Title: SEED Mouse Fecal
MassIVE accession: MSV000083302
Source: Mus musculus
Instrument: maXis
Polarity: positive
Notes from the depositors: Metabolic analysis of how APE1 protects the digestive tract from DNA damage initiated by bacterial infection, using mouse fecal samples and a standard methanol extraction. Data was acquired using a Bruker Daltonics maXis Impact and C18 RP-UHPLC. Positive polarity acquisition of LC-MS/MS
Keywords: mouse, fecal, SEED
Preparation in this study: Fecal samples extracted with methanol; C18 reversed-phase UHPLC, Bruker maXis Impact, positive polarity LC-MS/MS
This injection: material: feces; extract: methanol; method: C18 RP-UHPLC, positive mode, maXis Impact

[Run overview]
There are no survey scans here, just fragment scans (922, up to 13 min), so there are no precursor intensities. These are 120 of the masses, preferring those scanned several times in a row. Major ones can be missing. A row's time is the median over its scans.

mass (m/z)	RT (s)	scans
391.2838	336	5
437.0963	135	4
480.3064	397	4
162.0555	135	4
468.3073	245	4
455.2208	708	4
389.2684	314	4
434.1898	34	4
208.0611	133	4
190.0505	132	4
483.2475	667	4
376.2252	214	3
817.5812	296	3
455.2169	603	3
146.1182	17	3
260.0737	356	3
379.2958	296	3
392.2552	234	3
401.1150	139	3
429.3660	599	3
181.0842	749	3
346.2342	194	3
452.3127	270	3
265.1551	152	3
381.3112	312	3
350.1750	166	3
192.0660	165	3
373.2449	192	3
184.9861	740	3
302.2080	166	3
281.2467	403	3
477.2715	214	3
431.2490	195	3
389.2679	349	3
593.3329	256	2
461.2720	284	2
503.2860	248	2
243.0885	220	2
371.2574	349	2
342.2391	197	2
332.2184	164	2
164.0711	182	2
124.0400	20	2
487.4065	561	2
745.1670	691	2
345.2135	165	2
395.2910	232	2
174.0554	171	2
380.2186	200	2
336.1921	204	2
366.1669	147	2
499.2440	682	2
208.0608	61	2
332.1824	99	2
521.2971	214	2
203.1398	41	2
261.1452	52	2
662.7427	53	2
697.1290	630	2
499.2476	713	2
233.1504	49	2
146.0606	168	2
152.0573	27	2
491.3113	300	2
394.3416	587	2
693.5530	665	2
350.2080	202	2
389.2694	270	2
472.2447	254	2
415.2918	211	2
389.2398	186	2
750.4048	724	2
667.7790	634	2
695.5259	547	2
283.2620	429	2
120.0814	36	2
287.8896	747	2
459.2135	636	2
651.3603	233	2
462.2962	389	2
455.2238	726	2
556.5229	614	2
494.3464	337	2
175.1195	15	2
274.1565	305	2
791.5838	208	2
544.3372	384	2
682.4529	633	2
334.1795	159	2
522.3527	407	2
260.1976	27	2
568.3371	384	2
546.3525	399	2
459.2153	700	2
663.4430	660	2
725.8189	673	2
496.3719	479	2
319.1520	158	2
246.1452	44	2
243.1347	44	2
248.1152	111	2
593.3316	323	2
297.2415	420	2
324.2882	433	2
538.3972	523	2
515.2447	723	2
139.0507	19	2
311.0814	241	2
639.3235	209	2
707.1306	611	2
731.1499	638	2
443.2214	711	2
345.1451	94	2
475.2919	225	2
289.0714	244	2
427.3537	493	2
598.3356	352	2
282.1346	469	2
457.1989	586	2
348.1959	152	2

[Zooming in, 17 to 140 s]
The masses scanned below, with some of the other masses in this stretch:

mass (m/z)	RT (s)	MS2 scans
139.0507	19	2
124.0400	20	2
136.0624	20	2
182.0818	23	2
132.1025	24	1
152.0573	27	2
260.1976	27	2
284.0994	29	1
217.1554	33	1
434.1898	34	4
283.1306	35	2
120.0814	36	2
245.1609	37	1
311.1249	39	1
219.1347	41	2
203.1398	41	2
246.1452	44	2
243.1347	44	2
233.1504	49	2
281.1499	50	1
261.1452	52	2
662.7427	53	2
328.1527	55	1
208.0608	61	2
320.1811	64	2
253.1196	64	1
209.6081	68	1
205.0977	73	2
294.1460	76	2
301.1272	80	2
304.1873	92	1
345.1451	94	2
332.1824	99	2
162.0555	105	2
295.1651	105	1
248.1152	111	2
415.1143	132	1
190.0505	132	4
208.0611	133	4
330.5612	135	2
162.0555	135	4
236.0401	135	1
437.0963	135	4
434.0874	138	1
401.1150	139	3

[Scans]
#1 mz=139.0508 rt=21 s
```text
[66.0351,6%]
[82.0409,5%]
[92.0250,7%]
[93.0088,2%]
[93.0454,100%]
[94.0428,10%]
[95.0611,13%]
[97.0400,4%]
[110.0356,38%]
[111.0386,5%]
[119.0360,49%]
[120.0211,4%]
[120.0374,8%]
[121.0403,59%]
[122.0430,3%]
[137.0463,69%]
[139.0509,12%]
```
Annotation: Likely Urocanic acid, O=C(O)C=Cc1cnc[nH]1 (C6H6N2O2, [M+H]+). Estimated probability 0.83.
Annotated peaks:
- 66.0351 = C4H4N+ (loss of C2H3NO2)
- 93.0454 = C5H5N2+ (loss of CH2O2)
- 95.0611 = C5H7N2+ (loss of CO2)
- 121.0403 = C6H5N2O+ (loss of H2O)
Chance of each structure for C6H6N2O2 [M+H]+:
- Urocanic acid, O=C(O)C=Cc1cnc[nH]1 0.83
- 2-(1H-pyrimidin-6-ylidene)acetic acid, O=C(O)C=C1C=CN=CN1 0.06
- other 0.11

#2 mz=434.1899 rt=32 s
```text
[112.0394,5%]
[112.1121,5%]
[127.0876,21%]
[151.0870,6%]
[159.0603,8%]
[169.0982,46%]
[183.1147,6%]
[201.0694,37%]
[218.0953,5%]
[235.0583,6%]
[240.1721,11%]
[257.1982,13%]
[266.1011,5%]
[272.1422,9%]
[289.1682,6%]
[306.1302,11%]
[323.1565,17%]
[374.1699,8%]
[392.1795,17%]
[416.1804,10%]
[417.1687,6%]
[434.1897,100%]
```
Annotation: Likely formula C17H31N5O4S2 ([M+H]+, ion C17H32N5O4S2+). This scan alone may not settle the call. Estimated probability 0.81.
Annotated peaks:
- 112.0394 = C5H6NO2+
- 112.1121 = C7H14N+
- 127.0876 = C6H11N2O+
- 151.0870 = C8H11N2O+
- 159.0603 = C6H11N2OS+
- 169.0982 = C8H13N2O2+
- 183.1147 = C9H15N2O2+
- 240.1721 = C12H22N3O2+
- 257.1982 = C12H25N4O2+
- 374.1699 = C15H28N5O2S2+ (loss of C2H4O2)
- 392.1795 = C15H30N5O3S2+ (loss of C2H2O)
- 416.1804 = C17H30N5O3S2+ (loss of H2O)
- 434.1897 = C17H32N5O4S2+ (precursor)

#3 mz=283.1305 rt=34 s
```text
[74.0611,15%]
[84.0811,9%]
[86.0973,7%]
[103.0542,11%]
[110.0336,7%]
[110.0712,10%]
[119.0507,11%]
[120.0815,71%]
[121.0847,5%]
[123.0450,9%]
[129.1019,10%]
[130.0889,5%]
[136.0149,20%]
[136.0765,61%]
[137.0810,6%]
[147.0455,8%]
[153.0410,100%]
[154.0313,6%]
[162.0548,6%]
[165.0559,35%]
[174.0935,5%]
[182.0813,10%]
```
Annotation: Tentatively Thr-Tyr, CC(O)C(N)C(=O)NC(Cc1ccc(O)cc1)C(=O)O or a related isomer (C13H18N2O5, [M+H]+). Estimated probability 0.51. Class: Carboxylic acids and derivatives.
Annotated peaks:
- 74.0611 = C3H8NO+
- 84.0811 = C5H10N+
- 86.0973 = C5H12N+
- 103.0542 = C8H7+
- 119.0507 = C8H7O+
- 120.0815 = C8H10N+
- 123.0450 = C7H7O2+
- 129.1019 = C6H13N2O+
- 136.0765 = C8H10NO+
- 147.0455 = C9H7O2+
- 162.0548 = C9H8NO2+
- 165.0559 = C9H9O3+
- 174.0935 = C11H12NO+
- 182.0813 = C9H12NO3+
Chance of each structure for C13H18N2O5 [M+H]+:
- Thr-Tyr, CC(O)C(N)C(=O)NC(Cc1ccc(O)cc1)C(=O)O 0.41
- other 0.59

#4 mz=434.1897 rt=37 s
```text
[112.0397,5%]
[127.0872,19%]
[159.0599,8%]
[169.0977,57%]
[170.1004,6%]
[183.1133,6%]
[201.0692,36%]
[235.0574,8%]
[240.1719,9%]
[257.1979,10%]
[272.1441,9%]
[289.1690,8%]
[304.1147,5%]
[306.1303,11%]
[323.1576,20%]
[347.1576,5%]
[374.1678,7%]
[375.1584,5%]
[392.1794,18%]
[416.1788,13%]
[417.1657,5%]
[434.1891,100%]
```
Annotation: Likely formula C17H31N5O4S2 ([M+H]+, ion C17H32N5O4S2+). Estimated probability 0.85. Class: Carboxylic acids and derivatives.
Annotated peaks:
- 112.0397 = C5H6NO2+
- 127.0872 = C6H11N2O+
- 159.0599 = C6H11N2OS+
- 169.0977 = C8H13N2O2+
- 183.1133 = C9H15N2O2+
- 240.1719 = C12H22N3O2+
- 257.1979 = C12H25N4O2+
- 272.1441 = C12H22N3O2S+
- 374.1678 = C15H28N5O2S2+ (loss of C2H4O2)
- 392.1794 = C15H30N5O3S2+ (loss of C2H2O)
- 416.1788 = C17H30N5O3S2+ (loss of H2O)
- 417.1657 = C17H29N4O4S2+ (loss of NH3)
- 434.1891 = C17H32N5O4S2+ (precursor)

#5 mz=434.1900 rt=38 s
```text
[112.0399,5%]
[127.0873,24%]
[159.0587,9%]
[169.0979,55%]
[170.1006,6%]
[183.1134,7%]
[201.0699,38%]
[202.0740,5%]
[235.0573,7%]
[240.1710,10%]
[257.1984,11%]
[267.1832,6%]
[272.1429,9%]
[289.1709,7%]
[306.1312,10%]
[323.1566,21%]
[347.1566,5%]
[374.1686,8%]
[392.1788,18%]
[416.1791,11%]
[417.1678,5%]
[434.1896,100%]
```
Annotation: Likely formula C17H31N5O4S2 ([M+H]+, ion C17H32N5O4S2+). Estimated probability 0.85. Class: Carboxylic acids and derivatives.
Annotated peaks:
- 112.0399 = C5H6NO2+
- 127.0873 = C6H11N2O+
- 159.0587 = C6H11N2OS+
- 169.0979 = C8H13N2O2+
- 183.1134 = C9H15N2O2+
- 240.1710 = C12H22N3O2+
- 257.1984 = C12H25N4O2+
- 289.1709 = C12H25N4O2S+
- 374.1686 = C15H28N5O2S2+ (loss of C2H4O2)
- 392.1788 = C15H30N5O3S2+ (loss of C2H2O)
- 416.1791 = C17H30N5O3S2+ (loss of H2O)
- 417.1678 = C17H29N4O4S2+ (loss of NH3)
- 434.1896 = C17H32N5O4S2+ (precursor)

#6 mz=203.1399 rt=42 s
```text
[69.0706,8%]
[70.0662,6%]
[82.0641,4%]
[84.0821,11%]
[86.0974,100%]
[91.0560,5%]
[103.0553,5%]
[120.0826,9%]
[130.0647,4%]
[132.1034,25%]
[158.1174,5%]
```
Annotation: Ion formula probably C9H19N2O3+. This scan alone may not settle the call. Estimated probability 0.81.
Annotated peaks:
- 69.0706 = C5H9+
- 70.0662 = C4H8N+
- 82.0641 = C5H8N+
- 84.0821 = C5H10N+
- 86.0974 = C5H12N+
- 91.0560 = C7H7+
- 103.0553 = C8H7+
- 120.0826 = C8H10N+
- 132.1034 = C6H14NO2+ (loss of C3H5NO)
- 158.1174 = C8H16NO2+ (loss of CH3NO)
Chance of each structure for C9H18N2O3 [M+H]+:
- Ala-Ile, CCC(C)C(NC(=O)C(C)N)C(=O)O 0.09
- Ala-Leu, CC(C)CC(NC(=O)C(C)N)C(=O)O 0.05
- other 0.86

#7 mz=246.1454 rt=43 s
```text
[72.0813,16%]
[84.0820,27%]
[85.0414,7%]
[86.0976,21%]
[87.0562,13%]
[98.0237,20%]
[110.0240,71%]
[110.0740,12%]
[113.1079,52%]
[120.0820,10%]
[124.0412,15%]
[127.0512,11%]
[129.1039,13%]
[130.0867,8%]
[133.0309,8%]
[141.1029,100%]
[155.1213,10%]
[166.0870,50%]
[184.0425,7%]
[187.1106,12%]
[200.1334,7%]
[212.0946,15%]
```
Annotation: Tentatively Asn-Leu, CC(C)CC(NC(=O)C(N)CC(N)=O)C(=O)O or a related isomer (C10H19N3O4, [M+H]+). Estimated probability 0.62. Class: Carboxylic acids and derivatives.
Annotated peaks:
- 72.0813 = C4H10N+
- 84.0820 = C5H10N+
- 85.0414 = C3H5N2O+
- 86.0976 = C5H12N+
- 87.0562 = C3H7N2O+
- 98.0237 = C4H4NO2+
- 110.0240 = C5H4NO2+
- 113.1079 = C6H13N2+
- 120.0820 = C8H10N+
- 124.0412 = C6H6NO2+
- 127.0512 = C5H7N2O2+
- 129.1039 = C6H13N2O+
- 130.0867 = C6H12NO2+
- 141.1029 = C7H13N2O+
- 166.0870 = C9H12NO2+

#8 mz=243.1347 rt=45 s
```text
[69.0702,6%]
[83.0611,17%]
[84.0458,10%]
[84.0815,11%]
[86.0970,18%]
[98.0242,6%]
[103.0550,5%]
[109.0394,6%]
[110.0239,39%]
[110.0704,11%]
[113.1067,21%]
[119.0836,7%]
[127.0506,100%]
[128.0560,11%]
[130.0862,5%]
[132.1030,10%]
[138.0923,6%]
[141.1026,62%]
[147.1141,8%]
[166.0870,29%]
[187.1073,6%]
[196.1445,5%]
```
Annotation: Ion formula probably C11H19N2O4+. Estimated probability 0.66.
Annotated peaks:
- 69.0702 = C5H9+
- 83.0611 = C4H7N2+
- 84.0458 = C4H6NO+
- 84.0815 = C5H10N+
- 86.0970 = C5H12N+
- 98.0242 = C4H4NO2+
- 103.0550 = C8H7+
- 109.0394 = C5H5N2O+
- 110.0239 = C5H4NO2+
- 113.1067 = C6H13N2+
- 119.0836 = C4H11N2O2+
- 127.0506 = C5H7N2O2+
- 130.0862 = C6H12NO2+
- 132.1030 = C6H14NO2+
- 138.0923 = C8H12NO+
- 141.1026 = C7H13N2O+
- 147.1141 = C6H15N2O2+ (loss of C5H4O2)
- 166.0870 = C9H12NO2+ (loss of C2H7NO2)
- 187.1073 = C8H15N2O3+ (loss of C3H4O)

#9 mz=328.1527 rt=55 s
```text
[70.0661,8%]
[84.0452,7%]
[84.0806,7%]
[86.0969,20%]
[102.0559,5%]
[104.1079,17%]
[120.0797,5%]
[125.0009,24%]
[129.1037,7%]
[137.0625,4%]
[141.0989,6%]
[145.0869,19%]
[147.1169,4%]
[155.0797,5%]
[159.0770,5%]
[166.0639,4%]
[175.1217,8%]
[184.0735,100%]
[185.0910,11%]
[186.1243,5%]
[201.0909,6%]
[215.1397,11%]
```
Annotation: Likely formula C12H26NO7P ([M+H]+, ion C12H27NO7P+). Estimated probability 0.81.
Annotated peaks:
- 70.0661 = C4H8N+
- 84.0452 = C4H6NO+
- 84.0806 = C5H10N+
- 86.0969 = C5H12N+
- 102.0559 = C4H8NO2+
- 104.1079 = C5H14NO+
- 120.0797 = C8H10N+
- 125.0009 = C2H6O4P+
- 145.0869 = C7H13O3+
- 147.1169 = C11H15+
- 184.0735 = C5H15NO4P+
- 201.0909 = C6H18O5P+

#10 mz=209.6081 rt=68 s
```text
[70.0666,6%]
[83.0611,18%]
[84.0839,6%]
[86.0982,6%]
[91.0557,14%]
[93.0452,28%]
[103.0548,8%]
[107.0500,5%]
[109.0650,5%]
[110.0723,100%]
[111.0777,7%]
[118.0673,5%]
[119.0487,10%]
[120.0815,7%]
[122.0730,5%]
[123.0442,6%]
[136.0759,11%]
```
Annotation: Unassigned.

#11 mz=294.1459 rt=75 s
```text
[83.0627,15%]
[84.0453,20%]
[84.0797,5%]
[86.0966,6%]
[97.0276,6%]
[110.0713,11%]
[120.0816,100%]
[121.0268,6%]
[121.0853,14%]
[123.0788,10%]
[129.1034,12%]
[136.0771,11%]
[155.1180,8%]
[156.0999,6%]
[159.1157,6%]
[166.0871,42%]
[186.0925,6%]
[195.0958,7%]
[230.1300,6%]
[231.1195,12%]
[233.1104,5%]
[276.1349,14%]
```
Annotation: Likely Gln-Phe, NC(=O)CCC(N)C(=O)NC(Cc1ccccc1)C(=O)O or a close isomer (C14H19N3O4, [M+H]+). Estimated probability 0.72. Class: Carboxylic acids and derivatives.
Annotated peaks:
- 84.0453 = C4H6NO+
- 84.0797 = C5H10N+
- 86.0966 = C5H12N+
- 97.0276 = C5H5O2+
- 110.0713 = C5H8N3+
- 120.0816 = C8H10N+
- 129.1034 = C6H13N2O+
- 136.0771 = C8H10NO+
- 155.1180 = C8H15N2O+
- 159.1157 = C12H15+
- 166.0871 = C9H12NO2+
- 186.0925 = C12H12NO+
- 230.1300 = C13H16N3O+ (loss of CH2O2 + H2O)
- 276.1349 = C14H18N3O3+ (loss of H2O)

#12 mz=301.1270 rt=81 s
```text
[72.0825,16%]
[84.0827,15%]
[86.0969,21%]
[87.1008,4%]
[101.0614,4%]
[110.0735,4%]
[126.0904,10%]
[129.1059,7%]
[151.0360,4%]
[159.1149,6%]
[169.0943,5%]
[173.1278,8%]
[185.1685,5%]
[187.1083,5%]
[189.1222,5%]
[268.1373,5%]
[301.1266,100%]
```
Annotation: Small ions: 86.0969 C5H12N+, 84.0827 C5H10N+, 72.0825 C4H10N+.

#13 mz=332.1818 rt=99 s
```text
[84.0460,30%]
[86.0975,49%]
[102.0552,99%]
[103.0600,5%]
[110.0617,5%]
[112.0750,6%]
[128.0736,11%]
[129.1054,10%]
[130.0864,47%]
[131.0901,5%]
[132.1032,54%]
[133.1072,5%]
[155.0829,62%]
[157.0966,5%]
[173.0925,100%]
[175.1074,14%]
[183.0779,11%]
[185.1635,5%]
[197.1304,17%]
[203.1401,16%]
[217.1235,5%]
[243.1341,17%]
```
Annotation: Likely formula C14H25N3O6 ([M+H]+, ion C14H26N3O6+). Estimated probability 0.84.
Annotated peaks:
- 84.0460 = C4H6NO+
- 86.0975 = C5H12N+
- 102.0552 = C4H8NO2+
- 110.0617 = C6H8NO+
- 112.0750 = C6H10NO+
- 130.0864 = C6H12NO2+
- 132.1032 = C6H14NO2+
- 155.0829 = C7H11N2O2+
- 157.0966 = C7H13N2O2+
- 173.0925 = C7H13N2O3+
- 175.1074 = C7H15N2O3+
- 183.0779 = C8H11N2O3+
- 185.1635 = C10H21N2O+
- 197.1304 = C10H17N2O2+
- 203.1401 = C9H19N2O3+
- 243.1341 = C11H19N2O4+ (loss of C3H7NO2)

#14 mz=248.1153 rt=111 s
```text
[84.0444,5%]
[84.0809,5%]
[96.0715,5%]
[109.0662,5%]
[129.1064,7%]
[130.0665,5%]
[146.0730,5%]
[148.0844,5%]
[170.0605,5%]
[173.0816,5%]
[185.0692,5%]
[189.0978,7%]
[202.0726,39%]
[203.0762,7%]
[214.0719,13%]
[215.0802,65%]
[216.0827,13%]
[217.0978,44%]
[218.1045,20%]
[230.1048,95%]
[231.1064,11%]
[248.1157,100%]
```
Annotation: Likely formula C11H13N5O2 ([M+H]+, ion C11H14N5O2+). Estimated probability 0.76.
Annotated peaks:
- 84.0444 = C4H6NO+
- 84.0809 = C5H10N+
- 109.0662 = C7H9O+
- 130.0665 = C9H8N+
- 173.0816 = C9H9N4+ (loss of C2H5NO2)
- 202.0726 = C9H8N5O+ (loss of C2H6O)
- 214.0719 = C10H8N5O+
- 218.1045 = C10H12N5O+ (loss of CH2O)
- 230.1048 = C11H12N5O+ (loss of H2O)
- 248.1157 = C11H14N5O2+ (precursor)
Chance of each structure for C11H13N5O2 [M+H]+:
- CC(CO)c1cn2c3nc[nH]c3c(=O)n(C)c2n1 (in silico) 0.17
- other 0.83

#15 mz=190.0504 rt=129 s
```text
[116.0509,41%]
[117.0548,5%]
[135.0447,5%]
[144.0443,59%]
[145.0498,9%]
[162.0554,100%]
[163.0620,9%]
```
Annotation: Likely Kynurenic acid, O=C(O)c1cc(=O)c2ccccc2[nH]1 (C10H7NO3, [M+H]+). Estimated probability 0.71. Class: Quinolines and derivatives.
Annotated peaks:
- 116.0509 = C8H6N+ (loss of C2H2O3)
- 135.0447 = C8H7O2+ (loss of C2HNO)
- 144.0443 = C9H6NO+ (loss of CH2O2)
- 162.0554 = C9H8NO2+ (loss of CO)
Chance of each structure for C10H7NO3 [M+H]+:
- Kynurenic acid, O=C(O)c1cc(=O)c2ccccc2[nH]1 0.71
- 8-hydroxy-2-quinolinecarboxylic acid, O=C(O)c1ccc2cccc(O)c2n1 0.05
- other 0.24

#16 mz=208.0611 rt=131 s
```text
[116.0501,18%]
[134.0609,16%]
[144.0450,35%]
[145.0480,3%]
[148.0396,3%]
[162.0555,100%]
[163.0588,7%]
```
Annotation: Ion formula C10H10NO4+; adduct and structure open. Estimated probability 0.98. Class: Indoles and derivatives. This scan alone may not settle the call.
Annotated peaks:
- 116.0501 = C8H6N+ (loss of C2H4O4)
- 134.0609 = C8H8NO+ (loss of C2H2O3)
- 144.0450 = C9H6NO+ (loss of CH2O2 + H2O)
- 162.0555 = C9H8NO2+ (loss of CH2O2)

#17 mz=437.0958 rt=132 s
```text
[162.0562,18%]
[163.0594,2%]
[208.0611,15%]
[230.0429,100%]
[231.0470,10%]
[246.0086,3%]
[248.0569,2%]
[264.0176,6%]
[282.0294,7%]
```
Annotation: Ion formula probably C20H18N2NaO8+. Estimated probability 0.87.
Annotated peaks:
- 162.0562 = C9H8NO2+
- 208.0611 = C10H10NO4+

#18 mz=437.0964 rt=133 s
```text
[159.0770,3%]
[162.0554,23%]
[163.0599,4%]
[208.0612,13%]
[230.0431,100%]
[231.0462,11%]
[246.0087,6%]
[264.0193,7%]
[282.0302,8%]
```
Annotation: Ion formula probably C20H18N2NaO8+. Estimated probability 0.87.
Annotated peaks:
- 162.0554 = C9H8NO2+
- 208.0612 = C10H10NO4+

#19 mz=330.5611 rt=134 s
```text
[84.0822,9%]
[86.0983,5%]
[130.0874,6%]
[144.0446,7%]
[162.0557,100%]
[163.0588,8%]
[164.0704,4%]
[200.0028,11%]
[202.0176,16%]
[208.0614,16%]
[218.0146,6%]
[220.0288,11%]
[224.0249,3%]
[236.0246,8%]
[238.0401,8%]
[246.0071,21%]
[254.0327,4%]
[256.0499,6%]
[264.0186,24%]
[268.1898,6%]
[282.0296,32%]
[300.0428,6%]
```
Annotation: Small ions: 86.0983 C5H12N+, 84.0822 C5H10N+.

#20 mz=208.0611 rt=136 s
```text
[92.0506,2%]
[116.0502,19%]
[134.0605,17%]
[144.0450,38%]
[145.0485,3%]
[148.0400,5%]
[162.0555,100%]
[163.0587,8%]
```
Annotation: Ion formula C10H10NO4+; adduct and structure open. This scan alone may not settle the call. Estimated probability 0.95.
Annotated peaks:
- 116.0502 = C8H6N+ (loss of C2H4O4)
- 134.0605 = C8H8NO+ (loss of C2H2O3)
- 144.0450 = C9H6NO+ (loss of CH2O2 + H2O)
- 148.0400 = C8H6NO2+ (loss of C2H4O2)
- 162.0555 = C9H8NO2+ (loss of CH2O2)

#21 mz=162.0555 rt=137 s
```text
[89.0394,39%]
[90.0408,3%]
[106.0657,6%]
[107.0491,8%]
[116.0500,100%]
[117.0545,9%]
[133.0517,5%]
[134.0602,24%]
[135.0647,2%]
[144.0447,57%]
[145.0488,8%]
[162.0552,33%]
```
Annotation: Ion formula C9H8NO2+; adduct and structure open. Estimated probability 0.98. Class: Quinolines and derivatives. This scan alone may not settle the call.
Annotated peaks:
- 89.0394 = C7H5+ (loss of C2H3NO2)
- 106.0657 = C7H8N+ (loss of C2O2)
- 107.0491 = C7H7O+ (loss of C2HNO)
- 116.0500 = C8H6N+ (loss of CH2O2)
- 134.0602 = C8H8NO+ (loss of CO)
- 144.0447 = C9H6NO+ (loss of H2O)
- 162.0552 = C9H8NO2+ (precursor)

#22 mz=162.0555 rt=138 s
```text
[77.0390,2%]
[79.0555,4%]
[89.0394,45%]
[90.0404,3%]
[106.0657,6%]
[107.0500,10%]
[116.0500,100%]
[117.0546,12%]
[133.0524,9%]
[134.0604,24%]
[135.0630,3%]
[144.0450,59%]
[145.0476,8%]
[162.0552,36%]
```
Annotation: Ion formula C9H8NO2+; adduct and structure open. Estimated probability 0.95. Class: Quinolines and derivatives. This scan alone may not settle the call.
Annotated peaks:
- 89.0394 = C7H5+ (loss of C2H3NO2)
- 106.0657 = C7H8N+ (loss of C2O2)
- 107.0500 = C7H7O+ (loss of C2HNO)
- 116.0500 = C8H6N+ (loss of CH2O2)
- 134.0604 = C8H8NO+ (loss of CO)
- 144.0450 = C9H6NO+ (loss of H2O)
- 162.0552 = C9H8NO2+ (precursor)

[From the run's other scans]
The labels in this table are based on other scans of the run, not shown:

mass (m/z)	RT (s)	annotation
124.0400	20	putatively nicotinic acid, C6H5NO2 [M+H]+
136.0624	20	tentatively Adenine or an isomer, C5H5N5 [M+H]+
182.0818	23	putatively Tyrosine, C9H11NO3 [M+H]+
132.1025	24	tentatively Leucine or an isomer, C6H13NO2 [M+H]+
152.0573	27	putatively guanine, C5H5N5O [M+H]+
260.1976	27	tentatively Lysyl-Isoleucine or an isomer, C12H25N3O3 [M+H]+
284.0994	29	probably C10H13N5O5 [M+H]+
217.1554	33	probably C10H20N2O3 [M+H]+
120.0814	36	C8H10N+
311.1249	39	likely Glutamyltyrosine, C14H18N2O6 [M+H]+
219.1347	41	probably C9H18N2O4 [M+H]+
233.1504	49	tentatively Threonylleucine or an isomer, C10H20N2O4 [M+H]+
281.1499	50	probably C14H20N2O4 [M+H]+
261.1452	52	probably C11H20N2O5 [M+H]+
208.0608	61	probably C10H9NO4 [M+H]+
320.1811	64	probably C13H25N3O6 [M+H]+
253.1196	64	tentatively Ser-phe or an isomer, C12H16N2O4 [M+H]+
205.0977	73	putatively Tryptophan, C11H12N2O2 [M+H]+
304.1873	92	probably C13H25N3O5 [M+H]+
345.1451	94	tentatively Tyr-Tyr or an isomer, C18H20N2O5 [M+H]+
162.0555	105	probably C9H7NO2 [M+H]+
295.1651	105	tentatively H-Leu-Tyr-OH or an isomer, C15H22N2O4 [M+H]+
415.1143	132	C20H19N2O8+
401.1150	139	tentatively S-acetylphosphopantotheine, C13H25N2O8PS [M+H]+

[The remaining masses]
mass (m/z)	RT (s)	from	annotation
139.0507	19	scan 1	likely Urocanic acid, C6H6N2O2 [M+H]+
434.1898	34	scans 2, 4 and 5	probably C17H31N5O4S2 [M+H]+
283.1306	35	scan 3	tentatively Thr-Tyr or an isomer, C13H18N2O5 [M+H]+
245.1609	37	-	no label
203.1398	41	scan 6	tentatively C9H19N2O3+
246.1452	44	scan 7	tentatively Asn-Leu or an isomer, C10H19N3O4 [M+H]+
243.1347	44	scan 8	tentatively C11H19N2O4+
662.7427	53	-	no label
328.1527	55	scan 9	probably C12H26NO7P [M+H]+
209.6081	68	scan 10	no label
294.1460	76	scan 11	likely Gln-Phe or an isomer, C14H19N3O4 [M+H]+
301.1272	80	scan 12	no label
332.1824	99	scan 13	probably C14H25N3O6 [M+H]+
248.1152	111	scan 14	probably C11H13N5O2 [M+H]+
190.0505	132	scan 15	likely Kynurenic acid, C10H7NO3 [M+H]+
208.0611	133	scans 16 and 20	probably C10H10NO4+
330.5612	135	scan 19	no label
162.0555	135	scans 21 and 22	probably C9H8NO2+
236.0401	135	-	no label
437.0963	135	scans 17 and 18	tentatively C20H18N2NaO8+
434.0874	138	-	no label